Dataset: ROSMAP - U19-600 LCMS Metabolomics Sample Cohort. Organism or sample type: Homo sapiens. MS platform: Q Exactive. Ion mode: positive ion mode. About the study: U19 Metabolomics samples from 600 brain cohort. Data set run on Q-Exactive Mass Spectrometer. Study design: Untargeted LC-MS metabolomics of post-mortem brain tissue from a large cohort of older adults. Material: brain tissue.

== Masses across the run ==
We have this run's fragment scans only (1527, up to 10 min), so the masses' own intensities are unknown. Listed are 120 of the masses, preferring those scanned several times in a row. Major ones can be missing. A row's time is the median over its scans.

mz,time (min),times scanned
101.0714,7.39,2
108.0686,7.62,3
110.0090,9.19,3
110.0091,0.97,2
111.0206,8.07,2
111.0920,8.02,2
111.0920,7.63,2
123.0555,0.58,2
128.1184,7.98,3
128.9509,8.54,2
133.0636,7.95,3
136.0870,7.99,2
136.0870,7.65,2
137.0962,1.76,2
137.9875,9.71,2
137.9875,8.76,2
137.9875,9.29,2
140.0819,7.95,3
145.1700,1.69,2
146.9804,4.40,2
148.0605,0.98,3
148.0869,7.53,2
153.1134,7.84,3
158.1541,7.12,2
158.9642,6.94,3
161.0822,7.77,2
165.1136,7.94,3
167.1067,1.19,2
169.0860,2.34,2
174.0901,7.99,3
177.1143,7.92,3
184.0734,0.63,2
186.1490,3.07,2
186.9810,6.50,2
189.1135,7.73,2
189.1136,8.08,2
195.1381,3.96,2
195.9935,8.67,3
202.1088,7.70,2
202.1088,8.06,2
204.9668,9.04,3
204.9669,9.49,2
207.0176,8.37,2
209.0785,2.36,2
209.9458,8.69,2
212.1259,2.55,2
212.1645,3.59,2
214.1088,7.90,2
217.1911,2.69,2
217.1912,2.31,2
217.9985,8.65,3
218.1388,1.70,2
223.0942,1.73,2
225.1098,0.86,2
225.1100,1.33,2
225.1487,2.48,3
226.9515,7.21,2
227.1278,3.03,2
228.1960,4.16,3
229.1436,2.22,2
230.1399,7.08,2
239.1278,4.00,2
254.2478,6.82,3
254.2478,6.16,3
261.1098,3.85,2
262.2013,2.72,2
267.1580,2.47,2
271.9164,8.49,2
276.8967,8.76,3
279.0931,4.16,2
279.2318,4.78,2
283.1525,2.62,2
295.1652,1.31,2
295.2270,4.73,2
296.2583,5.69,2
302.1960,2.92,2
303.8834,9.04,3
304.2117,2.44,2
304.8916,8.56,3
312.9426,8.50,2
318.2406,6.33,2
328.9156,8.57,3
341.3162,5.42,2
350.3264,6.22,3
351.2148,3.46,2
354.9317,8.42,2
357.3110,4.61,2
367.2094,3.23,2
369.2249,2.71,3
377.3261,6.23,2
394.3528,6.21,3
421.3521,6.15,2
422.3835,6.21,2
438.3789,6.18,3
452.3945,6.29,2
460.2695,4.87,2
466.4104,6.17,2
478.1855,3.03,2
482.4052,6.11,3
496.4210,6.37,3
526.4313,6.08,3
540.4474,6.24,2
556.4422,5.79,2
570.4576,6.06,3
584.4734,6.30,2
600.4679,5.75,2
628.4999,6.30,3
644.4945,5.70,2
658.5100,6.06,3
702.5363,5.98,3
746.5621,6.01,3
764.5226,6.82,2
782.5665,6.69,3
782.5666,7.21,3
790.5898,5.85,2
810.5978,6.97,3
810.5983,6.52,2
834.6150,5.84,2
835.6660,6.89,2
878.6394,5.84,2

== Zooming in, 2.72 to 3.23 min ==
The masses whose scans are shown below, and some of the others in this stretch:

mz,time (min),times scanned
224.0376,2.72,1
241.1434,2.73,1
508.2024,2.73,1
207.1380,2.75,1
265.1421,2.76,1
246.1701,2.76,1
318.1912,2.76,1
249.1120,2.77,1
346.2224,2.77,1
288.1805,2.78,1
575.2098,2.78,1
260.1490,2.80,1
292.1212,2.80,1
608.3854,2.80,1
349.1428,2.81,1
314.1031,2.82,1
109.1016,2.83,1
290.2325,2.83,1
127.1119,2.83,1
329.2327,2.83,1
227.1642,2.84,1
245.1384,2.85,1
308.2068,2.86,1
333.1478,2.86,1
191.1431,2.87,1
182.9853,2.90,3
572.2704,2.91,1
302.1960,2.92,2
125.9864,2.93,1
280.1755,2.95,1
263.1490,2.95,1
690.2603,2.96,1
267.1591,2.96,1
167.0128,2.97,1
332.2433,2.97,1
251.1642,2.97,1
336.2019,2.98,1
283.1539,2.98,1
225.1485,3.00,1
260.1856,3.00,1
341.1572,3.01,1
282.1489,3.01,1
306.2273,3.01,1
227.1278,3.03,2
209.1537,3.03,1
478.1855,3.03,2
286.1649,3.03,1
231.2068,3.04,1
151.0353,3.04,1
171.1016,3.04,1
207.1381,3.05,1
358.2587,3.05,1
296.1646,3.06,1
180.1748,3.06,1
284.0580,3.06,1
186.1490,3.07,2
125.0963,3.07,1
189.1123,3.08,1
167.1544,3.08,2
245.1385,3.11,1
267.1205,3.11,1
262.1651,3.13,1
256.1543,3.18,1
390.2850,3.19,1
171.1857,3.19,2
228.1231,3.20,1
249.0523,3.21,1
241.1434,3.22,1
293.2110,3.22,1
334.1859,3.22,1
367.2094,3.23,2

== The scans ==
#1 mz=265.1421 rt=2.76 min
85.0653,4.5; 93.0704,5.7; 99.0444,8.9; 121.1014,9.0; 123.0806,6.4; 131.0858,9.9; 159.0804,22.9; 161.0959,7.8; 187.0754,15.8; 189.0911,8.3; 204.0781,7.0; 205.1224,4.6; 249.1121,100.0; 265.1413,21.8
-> Best ion formula, uncertain: C13H22NaO4+. Another ion of the same compound would help confirm this.

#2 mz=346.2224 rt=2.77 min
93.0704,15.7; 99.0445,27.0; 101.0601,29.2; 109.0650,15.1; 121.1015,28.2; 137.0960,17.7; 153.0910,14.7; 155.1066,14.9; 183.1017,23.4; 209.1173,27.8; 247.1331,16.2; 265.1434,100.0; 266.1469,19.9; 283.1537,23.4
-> Ion C17H32NO6+, likely [M+NH4]+ of C17H28O6; structure open.

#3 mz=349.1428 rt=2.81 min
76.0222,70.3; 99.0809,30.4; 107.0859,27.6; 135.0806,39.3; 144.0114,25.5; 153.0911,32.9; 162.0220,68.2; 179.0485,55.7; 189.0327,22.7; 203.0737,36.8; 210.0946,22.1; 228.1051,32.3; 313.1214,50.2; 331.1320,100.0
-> Ion C14H25N2O6S+, likely [M+H]+ of C14H24N2O6S; structure open. Likely class: Carboxylic acids and derivatives.
Ranked candidates for C14H24N2O6S [M+H]+: CCCCCC(=O)C(CC(=O)O)SCC(N)C(=O)NCC(=O)O (in silico) 0.10; none of these 0.90

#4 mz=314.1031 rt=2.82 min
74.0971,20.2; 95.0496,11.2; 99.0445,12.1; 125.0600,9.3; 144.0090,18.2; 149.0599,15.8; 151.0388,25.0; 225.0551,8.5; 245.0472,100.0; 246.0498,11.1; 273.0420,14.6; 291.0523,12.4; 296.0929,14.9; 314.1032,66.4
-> Ion C12H21NNaO5S+, likely [M+Na]+ of C12H21NO5S; structure open.

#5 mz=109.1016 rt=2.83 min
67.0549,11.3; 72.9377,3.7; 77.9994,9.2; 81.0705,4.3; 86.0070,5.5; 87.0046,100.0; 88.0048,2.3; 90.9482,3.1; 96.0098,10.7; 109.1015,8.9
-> Ion formula C8H13+; adduct and structure open. A better scan would help confirm this. Much of the strong signal is not assigned to this ion.

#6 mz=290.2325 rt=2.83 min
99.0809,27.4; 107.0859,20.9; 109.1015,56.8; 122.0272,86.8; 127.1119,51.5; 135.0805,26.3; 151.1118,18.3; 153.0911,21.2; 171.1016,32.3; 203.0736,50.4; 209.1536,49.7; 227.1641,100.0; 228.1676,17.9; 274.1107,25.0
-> Ion C15H32NO4+, likely [M+NH4]+ of C15H28O4; structure open.

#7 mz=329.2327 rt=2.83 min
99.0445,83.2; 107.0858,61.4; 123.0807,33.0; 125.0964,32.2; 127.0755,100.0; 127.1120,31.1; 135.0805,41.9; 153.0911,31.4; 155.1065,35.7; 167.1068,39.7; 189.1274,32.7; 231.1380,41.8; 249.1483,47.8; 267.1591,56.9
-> Ion C18H33O5+, likely [M+H]+ of C18H32O5; structure open.

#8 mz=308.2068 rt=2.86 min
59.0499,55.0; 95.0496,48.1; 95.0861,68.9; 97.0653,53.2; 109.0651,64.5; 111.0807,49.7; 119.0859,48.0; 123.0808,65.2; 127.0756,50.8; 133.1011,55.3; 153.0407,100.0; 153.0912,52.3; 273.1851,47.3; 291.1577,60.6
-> Best ion formula, uncertain: C14H30NO6+. A better scan would help confirm this.

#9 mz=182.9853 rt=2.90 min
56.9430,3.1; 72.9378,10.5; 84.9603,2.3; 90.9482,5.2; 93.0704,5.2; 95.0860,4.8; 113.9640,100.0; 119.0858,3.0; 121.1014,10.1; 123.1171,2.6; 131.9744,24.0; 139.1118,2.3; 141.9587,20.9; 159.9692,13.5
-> Reads as inorganic or metal-containing ion.

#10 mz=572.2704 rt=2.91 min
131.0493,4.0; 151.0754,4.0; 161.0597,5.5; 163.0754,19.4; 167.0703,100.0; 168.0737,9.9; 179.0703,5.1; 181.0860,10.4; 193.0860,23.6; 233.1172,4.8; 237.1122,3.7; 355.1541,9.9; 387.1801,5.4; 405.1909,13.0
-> [M+NH4]+ of C27H38O12; a weak lead is Ssioriside, COc1cc(CC(CO)C(COC2OCC(O)C(O)C2O)Cc2cc(OC)c(O)c(OC)c2)cc(OC)c1O or something close to it. Likely class: Lignan glycosides.

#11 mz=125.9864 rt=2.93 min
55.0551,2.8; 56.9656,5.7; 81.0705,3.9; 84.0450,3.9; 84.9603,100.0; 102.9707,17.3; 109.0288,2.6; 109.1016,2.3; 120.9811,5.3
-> Likely calcium adduct ion: CaC3H4NO2+.

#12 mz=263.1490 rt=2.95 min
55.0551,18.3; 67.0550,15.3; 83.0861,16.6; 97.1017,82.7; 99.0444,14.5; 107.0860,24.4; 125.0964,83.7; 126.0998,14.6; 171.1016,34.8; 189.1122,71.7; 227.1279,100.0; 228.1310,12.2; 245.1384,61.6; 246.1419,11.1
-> Level 3: C12H22O6 | [M+H]+ | MG 9:1;O2 or isomer. Belongs to monoacylglycerol.

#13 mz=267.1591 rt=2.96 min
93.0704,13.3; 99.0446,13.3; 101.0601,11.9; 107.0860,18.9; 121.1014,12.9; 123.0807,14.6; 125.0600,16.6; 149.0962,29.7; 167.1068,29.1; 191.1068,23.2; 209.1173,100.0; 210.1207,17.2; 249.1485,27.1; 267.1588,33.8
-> Ion formula C15H23O4+; adduct and structure open.

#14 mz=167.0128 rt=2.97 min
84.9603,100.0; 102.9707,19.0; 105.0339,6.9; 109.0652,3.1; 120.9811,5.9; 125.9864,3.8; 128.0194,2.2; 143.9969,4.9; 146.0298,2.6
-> Reads as inorganic or metal-containing ion.

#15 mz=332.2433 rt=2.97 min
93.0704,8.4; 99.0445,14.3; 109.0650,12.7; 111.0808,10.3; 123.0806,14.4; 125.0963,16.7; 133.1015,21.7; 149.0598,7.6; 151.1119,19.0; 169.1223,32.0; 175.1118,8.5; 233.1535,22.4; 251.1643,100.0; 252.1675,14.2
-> Ion C17H34NO5+, likely [M+NH4]+ of C17H30O5; structure open.

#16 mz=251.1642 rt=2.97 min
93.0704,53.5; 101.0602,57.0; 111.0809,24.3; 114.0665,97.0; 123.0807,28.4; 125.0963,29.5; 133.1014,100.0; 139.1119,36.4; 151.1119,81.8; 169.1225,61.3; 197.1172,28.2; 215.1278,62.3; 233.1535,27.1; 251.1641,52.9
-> Ion formula C15H23O3+; adduct and structure open.

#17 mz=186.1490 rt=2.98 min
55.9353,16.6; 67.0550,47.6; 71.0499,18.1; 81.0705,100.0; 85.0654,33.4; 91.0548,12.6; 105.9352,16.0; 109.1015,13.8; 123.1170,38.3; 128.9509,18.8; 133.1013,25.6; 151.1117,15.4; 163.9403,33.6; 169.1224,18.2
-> Ion C10H20NO2+, likely [M+NH4]+ of C10H16O2; structure open.

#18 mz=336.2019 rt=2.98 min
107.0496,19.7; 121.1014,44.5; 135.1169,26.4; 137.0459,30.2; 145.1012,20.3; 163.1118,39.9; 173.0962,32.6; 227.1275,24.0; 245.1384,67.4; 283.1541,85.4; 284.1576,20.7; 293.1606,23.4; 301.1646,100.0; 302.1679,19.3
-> Ion C15H30NO7+, likely [M+NH4]+ of C15H26O7; structure open.

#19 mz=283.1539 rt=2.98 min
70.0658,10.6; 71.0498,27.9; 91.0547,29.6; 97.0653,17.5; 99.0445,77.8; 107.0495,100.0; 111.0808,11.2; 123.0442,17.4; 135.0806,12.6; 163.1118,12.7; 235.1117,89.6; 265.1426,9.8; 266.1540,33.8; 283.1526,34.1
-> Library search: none. Formula: undetermined. Fragments with one fitting formula: 123.0442 C7H7O2+, 107.0495 C7H7O+, 99.0445 C5H7O2+, 97.0653 C6H9O+, 91.0547 C7H7+.

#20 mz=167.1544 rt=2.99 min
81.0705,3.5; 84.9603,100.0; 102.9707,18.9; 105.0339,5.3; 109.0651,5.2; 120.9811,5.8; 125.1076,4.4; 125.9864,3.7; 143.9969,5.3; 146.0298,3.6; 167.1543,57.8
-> Best ion formula, uncertain: C10H19N2+. The call may need more than this one scan. Much of the strong signal is not assigned to this ion.

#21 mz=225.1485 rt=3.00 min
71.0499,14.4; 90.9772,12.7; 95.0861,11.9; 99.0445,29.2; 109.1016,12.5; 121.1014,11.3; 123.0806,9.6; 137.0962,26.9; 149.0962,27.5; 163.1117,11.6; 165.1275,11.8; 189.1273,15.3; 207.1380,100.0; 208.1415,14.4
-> Ion formula C13H21O3+; adduct and structure open.

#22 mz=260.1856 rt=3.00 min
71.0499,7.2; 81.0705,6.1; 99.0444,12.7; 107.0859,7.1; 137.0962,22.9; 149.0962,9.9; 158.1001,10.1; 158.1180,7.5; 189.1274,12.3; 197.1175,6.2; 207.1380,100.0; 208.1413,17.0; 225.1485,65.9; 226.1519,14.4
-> Ion C13H26NO4+, likely [M+NH4]+ of C13H22O4; structure open.

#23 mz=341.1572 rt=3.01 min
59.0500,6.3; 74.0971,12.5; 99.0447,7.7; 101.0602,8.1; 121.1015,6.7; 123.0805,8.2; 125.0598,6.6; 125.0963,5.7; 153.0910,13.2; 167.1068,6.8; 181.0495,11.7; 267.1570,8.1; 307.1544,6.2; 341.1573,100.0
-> Appears at about the same time as scan 18, and the two masses fit one molecule, C15H26O7, as [M+NH4]+ there and [M+Na]+ here. That would make the ion C15H26NaO7+.

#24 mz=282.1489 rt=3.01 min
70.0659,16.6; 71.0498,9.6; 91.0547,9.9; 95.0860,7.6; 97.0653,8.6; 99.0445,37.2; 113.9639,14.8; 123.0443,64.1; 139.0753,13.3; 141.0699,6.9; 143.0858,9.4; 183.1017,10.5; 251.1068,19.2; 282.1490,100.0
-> Ion C18H20NO2+, likely [M+H]+ of C18H19NO2; structure open.
Ranked candidates for C18H19NO2 [M+H]+: 2-Hydroxy-N-desmethyldoxepin, CNCCC=C1c2ccccc2COc2ccc(O)cc21 0.12; CNCCC=C1c2ccccc2COc2cc(O)ccc21 0.03; CN1Cc2ccccc2C2c3ccc(O)c(O)c3CCC21 0.03; none of these 0.82

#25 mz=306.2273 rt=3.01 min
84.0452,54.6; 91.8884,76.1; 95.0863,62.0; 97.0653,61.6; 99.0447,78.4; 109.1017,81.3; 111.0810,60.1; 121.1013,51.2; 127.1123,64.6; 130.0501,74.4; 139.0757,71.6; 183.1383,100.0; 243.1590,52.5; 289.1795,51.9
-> Best ion formula, uncertain: C15H32NO5+. A better scan would help confirm this.

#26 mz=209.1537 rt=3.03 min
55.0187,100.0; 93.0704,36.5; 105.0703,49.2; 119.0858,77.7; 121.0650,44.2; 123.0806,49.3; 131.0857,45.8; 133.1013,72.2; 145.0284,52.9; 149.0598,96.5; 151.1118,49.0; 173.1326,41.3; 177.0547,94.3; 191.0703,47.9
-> Ion formula C13H21O2+; adduct and structure open.

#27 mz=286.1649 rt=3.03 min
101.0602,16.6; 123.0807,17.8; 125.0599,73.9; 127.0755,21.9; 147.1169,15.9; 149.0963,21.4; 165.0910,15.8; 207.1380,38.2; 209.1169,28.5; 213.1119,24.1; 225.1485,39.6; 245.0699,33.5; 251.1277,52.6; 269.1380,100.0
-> Ion C14H24NO5+, likely [M+NH4]+ of C14H20O5; structure open.

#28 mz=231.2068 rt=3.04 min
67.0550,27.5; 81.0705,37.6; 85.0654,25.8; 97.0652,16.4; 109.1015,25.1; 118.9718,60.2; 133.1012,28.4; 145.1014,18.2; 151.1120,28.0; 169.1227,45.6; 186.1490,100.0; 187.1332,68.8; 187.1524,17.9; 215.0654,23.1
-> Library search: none. Formula: undetermined. Mass differences fit C2H7N to 186.1490. Fragments with one fitting formula: 109.1015 C8H13+, 85.0654 C5H9O+.

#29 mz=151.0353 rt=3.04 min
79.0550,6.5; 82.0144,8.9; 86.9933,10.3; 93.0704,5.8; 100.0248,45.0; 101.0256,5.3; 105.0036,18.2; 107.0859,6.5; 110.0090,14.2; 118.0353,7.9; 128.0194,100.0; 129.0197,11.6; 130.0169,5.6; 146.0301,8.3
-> Likely magnesium adduct ion: MgC5H7N2O2+.

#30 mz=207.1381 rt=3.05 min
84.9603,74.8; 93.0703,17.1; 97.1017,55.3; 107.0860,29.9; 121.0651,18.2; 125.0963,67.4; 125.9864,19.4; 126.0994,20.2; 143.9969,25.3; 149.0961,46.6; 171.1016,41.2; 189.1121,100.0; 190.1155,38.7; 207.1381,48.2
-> Comes out with scan 22, and the two masses fit one molecule, C13H22O4, as [M+NH4]+ there and [M+H-2H2O]+ here. The ion is then C13H19O2+.
Ranked candidates for C13H18O2 [M+H]+: CC1=CCC2(O1)C(C)=CC(=O)CC2(C)C 0.13; 3,5,5-trimethyl-4-[(E)-3-oxobut-1-enyl]cyclohex-2-en-1-one, CC(=O)C=CC1C(C)=CC(=O)CC1(C)C 0.06; 4-Oxo-b-ionone, CC(=O)C=CC1=C(C)C(=O)CCC1(C)C 0.04; 6-Methyl-6-(5-methyl-2-furanyl)-3-hepten-2-one, CC(=O)C=CCC(C)(C)c1ccc(C)o1 0.04; none of these 0.73

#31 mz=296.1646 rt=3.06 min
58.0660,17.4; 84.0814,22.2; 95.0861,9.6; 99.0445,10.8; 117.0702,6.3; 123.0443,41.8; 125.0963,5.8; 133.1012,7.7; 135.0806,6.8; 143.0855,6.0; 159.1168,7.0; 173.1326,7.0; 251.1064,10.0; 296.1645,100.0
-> Ion C19H22NO2+, likely [M+H]+ of C19H21NO2; structure open. Likely class: Benzoxepines.
Ranked candidates for C19H21NO2 [M+H]+: 2-hydroxydoxepin, CN(C)CCC=C1c2ccccc2COc2ccc(O)cc21 0.45; CN(C)CCC=C1c2ccccc2COc2c(O)cccc21 0.20; CN(C)CCC=C1c2ccccc2COc2cc(O)ccc21 0.10; none of these 0.25

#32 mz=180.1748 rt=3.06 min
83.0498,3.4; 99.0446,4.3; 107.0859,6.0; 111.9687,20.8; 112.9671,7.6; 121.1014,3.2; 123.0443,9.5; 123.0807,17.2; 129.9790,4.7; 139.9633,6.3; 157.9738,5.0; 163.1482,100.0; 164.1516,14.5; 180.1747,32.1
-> Ion formula C12H22N+; adduct and structure open. A better scan would help confirm this.

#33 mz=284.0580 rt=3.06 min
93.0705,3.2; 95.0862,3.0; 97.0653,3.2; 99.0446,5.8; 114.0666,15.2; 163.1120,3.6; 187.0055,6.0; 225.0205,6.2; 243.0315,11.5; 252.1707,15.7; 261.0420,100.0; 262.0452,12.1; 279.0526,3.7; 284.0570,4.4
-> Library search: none. Formula: undetermined. Fragments with one fitting formula: 99.0446 C5H7O2+.

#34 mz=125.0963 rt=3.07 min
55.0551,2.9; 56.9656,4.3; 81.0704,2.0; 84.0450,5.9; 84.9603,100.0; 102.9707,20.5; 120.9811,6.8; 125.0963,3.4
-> Best ion formula, uncertain: C8H13O+. A better scan would help confirm this. Much of the strong signal is not assigned to this ion.

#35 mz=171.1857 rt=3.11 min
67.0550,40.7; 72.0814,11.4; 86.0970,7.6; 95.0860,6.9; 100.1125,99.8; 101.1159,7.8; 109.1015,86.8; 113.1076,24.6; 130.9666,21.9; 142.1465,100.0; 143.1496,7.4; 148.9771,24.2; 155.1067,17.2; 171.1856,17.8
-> Ion C10H23N2+, likely [M+H]+ of C10H22N2; structure open.

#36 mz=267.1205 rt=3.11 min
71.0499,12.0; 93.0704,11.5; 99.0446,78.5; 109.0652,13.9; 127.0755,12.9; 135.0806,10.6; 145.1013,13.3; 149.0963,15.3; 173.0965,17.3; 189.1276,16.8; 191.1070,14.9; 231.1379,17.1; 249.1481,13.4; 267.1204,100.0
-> Best ion formula, uncertain: C12H20NaO5+.

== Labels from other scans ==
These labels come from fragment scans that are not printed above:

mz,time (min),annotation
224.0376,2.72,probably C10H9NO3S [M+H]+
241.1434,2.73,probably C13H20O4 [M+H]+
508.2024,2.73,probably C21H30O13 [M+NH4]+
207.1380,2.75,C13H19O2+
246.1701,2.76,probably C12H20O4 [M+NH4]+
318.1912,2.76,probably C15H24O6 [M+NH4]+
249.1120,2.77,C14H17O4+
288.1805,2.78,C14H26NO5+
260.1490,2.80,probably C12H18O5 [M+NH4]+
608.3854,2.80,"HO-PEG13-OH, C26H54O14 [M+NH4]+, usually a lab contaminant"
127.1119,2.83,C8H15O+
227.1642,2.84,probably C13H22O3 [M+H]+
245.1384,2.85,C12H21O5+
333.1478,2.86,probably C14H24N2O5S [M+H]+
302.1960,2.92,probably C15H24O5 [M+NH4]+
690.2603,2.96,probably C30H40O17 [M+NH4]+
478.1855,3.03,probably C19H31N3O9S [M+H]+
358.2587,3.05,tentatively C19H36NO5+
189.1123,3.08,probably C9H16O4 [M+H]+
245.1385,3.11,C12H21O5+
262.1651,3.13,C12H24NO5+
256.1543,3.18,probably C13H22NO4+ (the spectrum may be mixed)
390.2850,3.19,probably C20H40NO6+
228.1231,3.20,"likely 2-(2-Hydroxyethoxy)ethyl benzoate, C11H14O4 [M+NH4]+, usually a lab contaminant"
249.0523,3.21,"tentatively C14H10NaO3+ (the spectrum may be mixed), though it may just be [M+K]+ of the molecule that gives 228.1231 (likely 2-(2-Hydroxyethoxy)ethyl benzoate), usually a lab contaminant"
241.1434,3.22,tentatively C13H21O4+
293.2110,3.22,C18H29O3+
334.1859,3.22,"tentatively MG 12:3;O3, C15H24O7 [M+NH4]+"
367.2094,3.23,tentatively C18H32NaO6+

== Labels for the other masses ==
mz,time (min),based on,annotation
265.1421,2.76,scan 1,tentatively C13H22NaO4+
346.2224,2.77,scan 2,probably C17H28O6 [M+NH4]+
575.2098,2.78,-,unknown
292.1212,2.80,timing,probably [M+H]+ of the molecule that gives 314.1031 (C12H21NO5S)
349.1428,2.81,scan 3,probably C14H24N2O6S [M+H]+
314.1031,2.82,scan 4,probably C12H21NO5S [M+Na]+
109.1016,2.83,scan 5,probably C8H13+ (the spectrum may be mixed)
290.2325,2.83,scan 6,probably C15H28O4 [M+NH4]+
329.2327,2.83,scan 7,probably C18H32O5 [M+H]+
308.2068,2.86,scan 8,tentatively C14H30NO6+
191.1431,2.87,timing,probably [M+H-2H2O]+ of the molecule that gives 227.1642 (C13H22O3)
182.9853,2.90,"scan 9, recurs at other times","probably an inorganic or metal-containing ion (perhaps background, or a peak's tail)"
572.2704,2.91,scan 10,"tentatively Ssioriside or an isomer, C27H38O12 [M+NH4]+"
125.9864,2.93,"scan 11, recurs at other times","probably a calcium adduct ion (perhaps background, or a peak's tail)"
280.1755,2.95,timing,probably [M+NH4]+ of the molecule that gives 263.1490 (tentatively MG 9:1;O2 or an isomer)
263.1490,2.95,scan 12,"tentatively MG 9:1;O2 or an isomer, C12H22O6 [M+H]+"
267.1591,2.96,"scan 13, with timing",probably [M+H-H2O]+ of the molecule that gives 302.1960 (C15H24O5)
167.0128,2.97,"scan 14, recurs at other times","probably an inorganic or metal-containing ion (perhaps background, or a peak's tail)"
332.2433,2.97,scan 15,probably C17H30O5 [M+NH4]+
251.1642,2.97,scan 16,C15H23O3+
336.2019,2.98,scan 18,probably C15H26O7 [M+NH4]+
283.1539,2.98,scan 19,unknown
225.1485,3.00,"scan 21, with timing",probably [M+H-H2O]+ of the molecule that gives 260.1856 (C13H22O4)
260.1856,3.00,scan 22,probably C13H22O4 [M+NH4]+
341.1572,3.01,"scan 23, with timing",probably [M+Na]+ of the molecule that gives 336.2019 (C15H26O7)
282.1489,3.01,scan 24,probably C18H19NO2 [M+H]+
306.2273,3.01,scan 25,tentatively C15H32NO5+
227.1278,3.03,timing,probably [M+H-2H2O]+ of the molecule that gives 263.1490 (tentatively MG 9:1;O2 or an isomer)
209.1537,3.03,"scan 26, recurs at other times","C13H21O2+ (perhaps background, or a peak's tail)"
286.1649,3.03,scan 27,probably C14H20O5 [M+NH4]+
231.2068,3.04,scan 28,unknown
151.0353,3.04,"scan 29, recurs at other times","probably a magnesium adduct ion (perhaps background, or a peak's tail)"
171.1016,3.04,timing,probably [M+H-H2O]+ of the molecule that gives 189.1123 (C9H16O4)
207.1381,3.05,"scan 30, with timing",probably [M+H-2H2O]+ of the molecule that gives 260.1856 (C13H22O4)
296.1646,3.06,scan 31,probably C19H21NO2 [M+H]+
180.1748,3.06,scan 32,probably C12H22N+
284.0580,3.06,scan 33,unknown
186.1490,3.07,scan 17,probably C10H16O2 [M+NH4]+
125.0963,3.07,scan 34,tentatively C8H13O+ (the spectrum may be mixed)
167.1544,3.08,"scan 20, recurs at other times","tentatively C10H19N2+ (the spectrum may be mixed) (perhaps background, or a peak's tail)"
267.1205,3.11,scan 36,tentatively C12H20NaO5+
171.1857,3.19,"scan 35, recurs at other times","probably C10H22N2 [M+H]+ (perhaps background, or a peak's tail)"

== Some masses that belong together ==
- At 2.82 min, 2 masses probably come from one molecule, C12H21NO5S: 314.1031 [M+Na]+ and 292.1212 [M+H]+.
- At 2.84 min, 2 masses probably come from one molecule, C13H22O3: 227.1642 [M+H]+ and 191.1431 [M+H-2H2O]+.
- At 2.92 min, 2 masses probably come from one molecule, C15H24O5: 302.1960 [M+NH4]+ and 267.1591 [M+H-H2O]+.
- At 2.95 min, 3 masses probably come from one molecule, tentatively MG 9:1;O2 or an isomer (C12H22O6): 263.1490 [M+H]+, 280.1755 [M+NH4]+ and 227.1278 [M+H-2H2O]+.
- At 2.98 min, 2 masses probably come from one molecule, C15H26O7: 336.2019 [M+NH4]+ and 341.1572 [M+Na]+.
- At 3.00 min, 3 masses probably come from one molecule, C13H22O4: 260.1856 [M+NH4]+, 225.1485 [M+H-H2O]+ and 207.1381 [M+H-2H2O]+.
- At 3.08 min, 2 masses probably come from one molecule, C9H16O4: 189.1123 [M+H]+ and 171.1016 [M+H-H2O]+.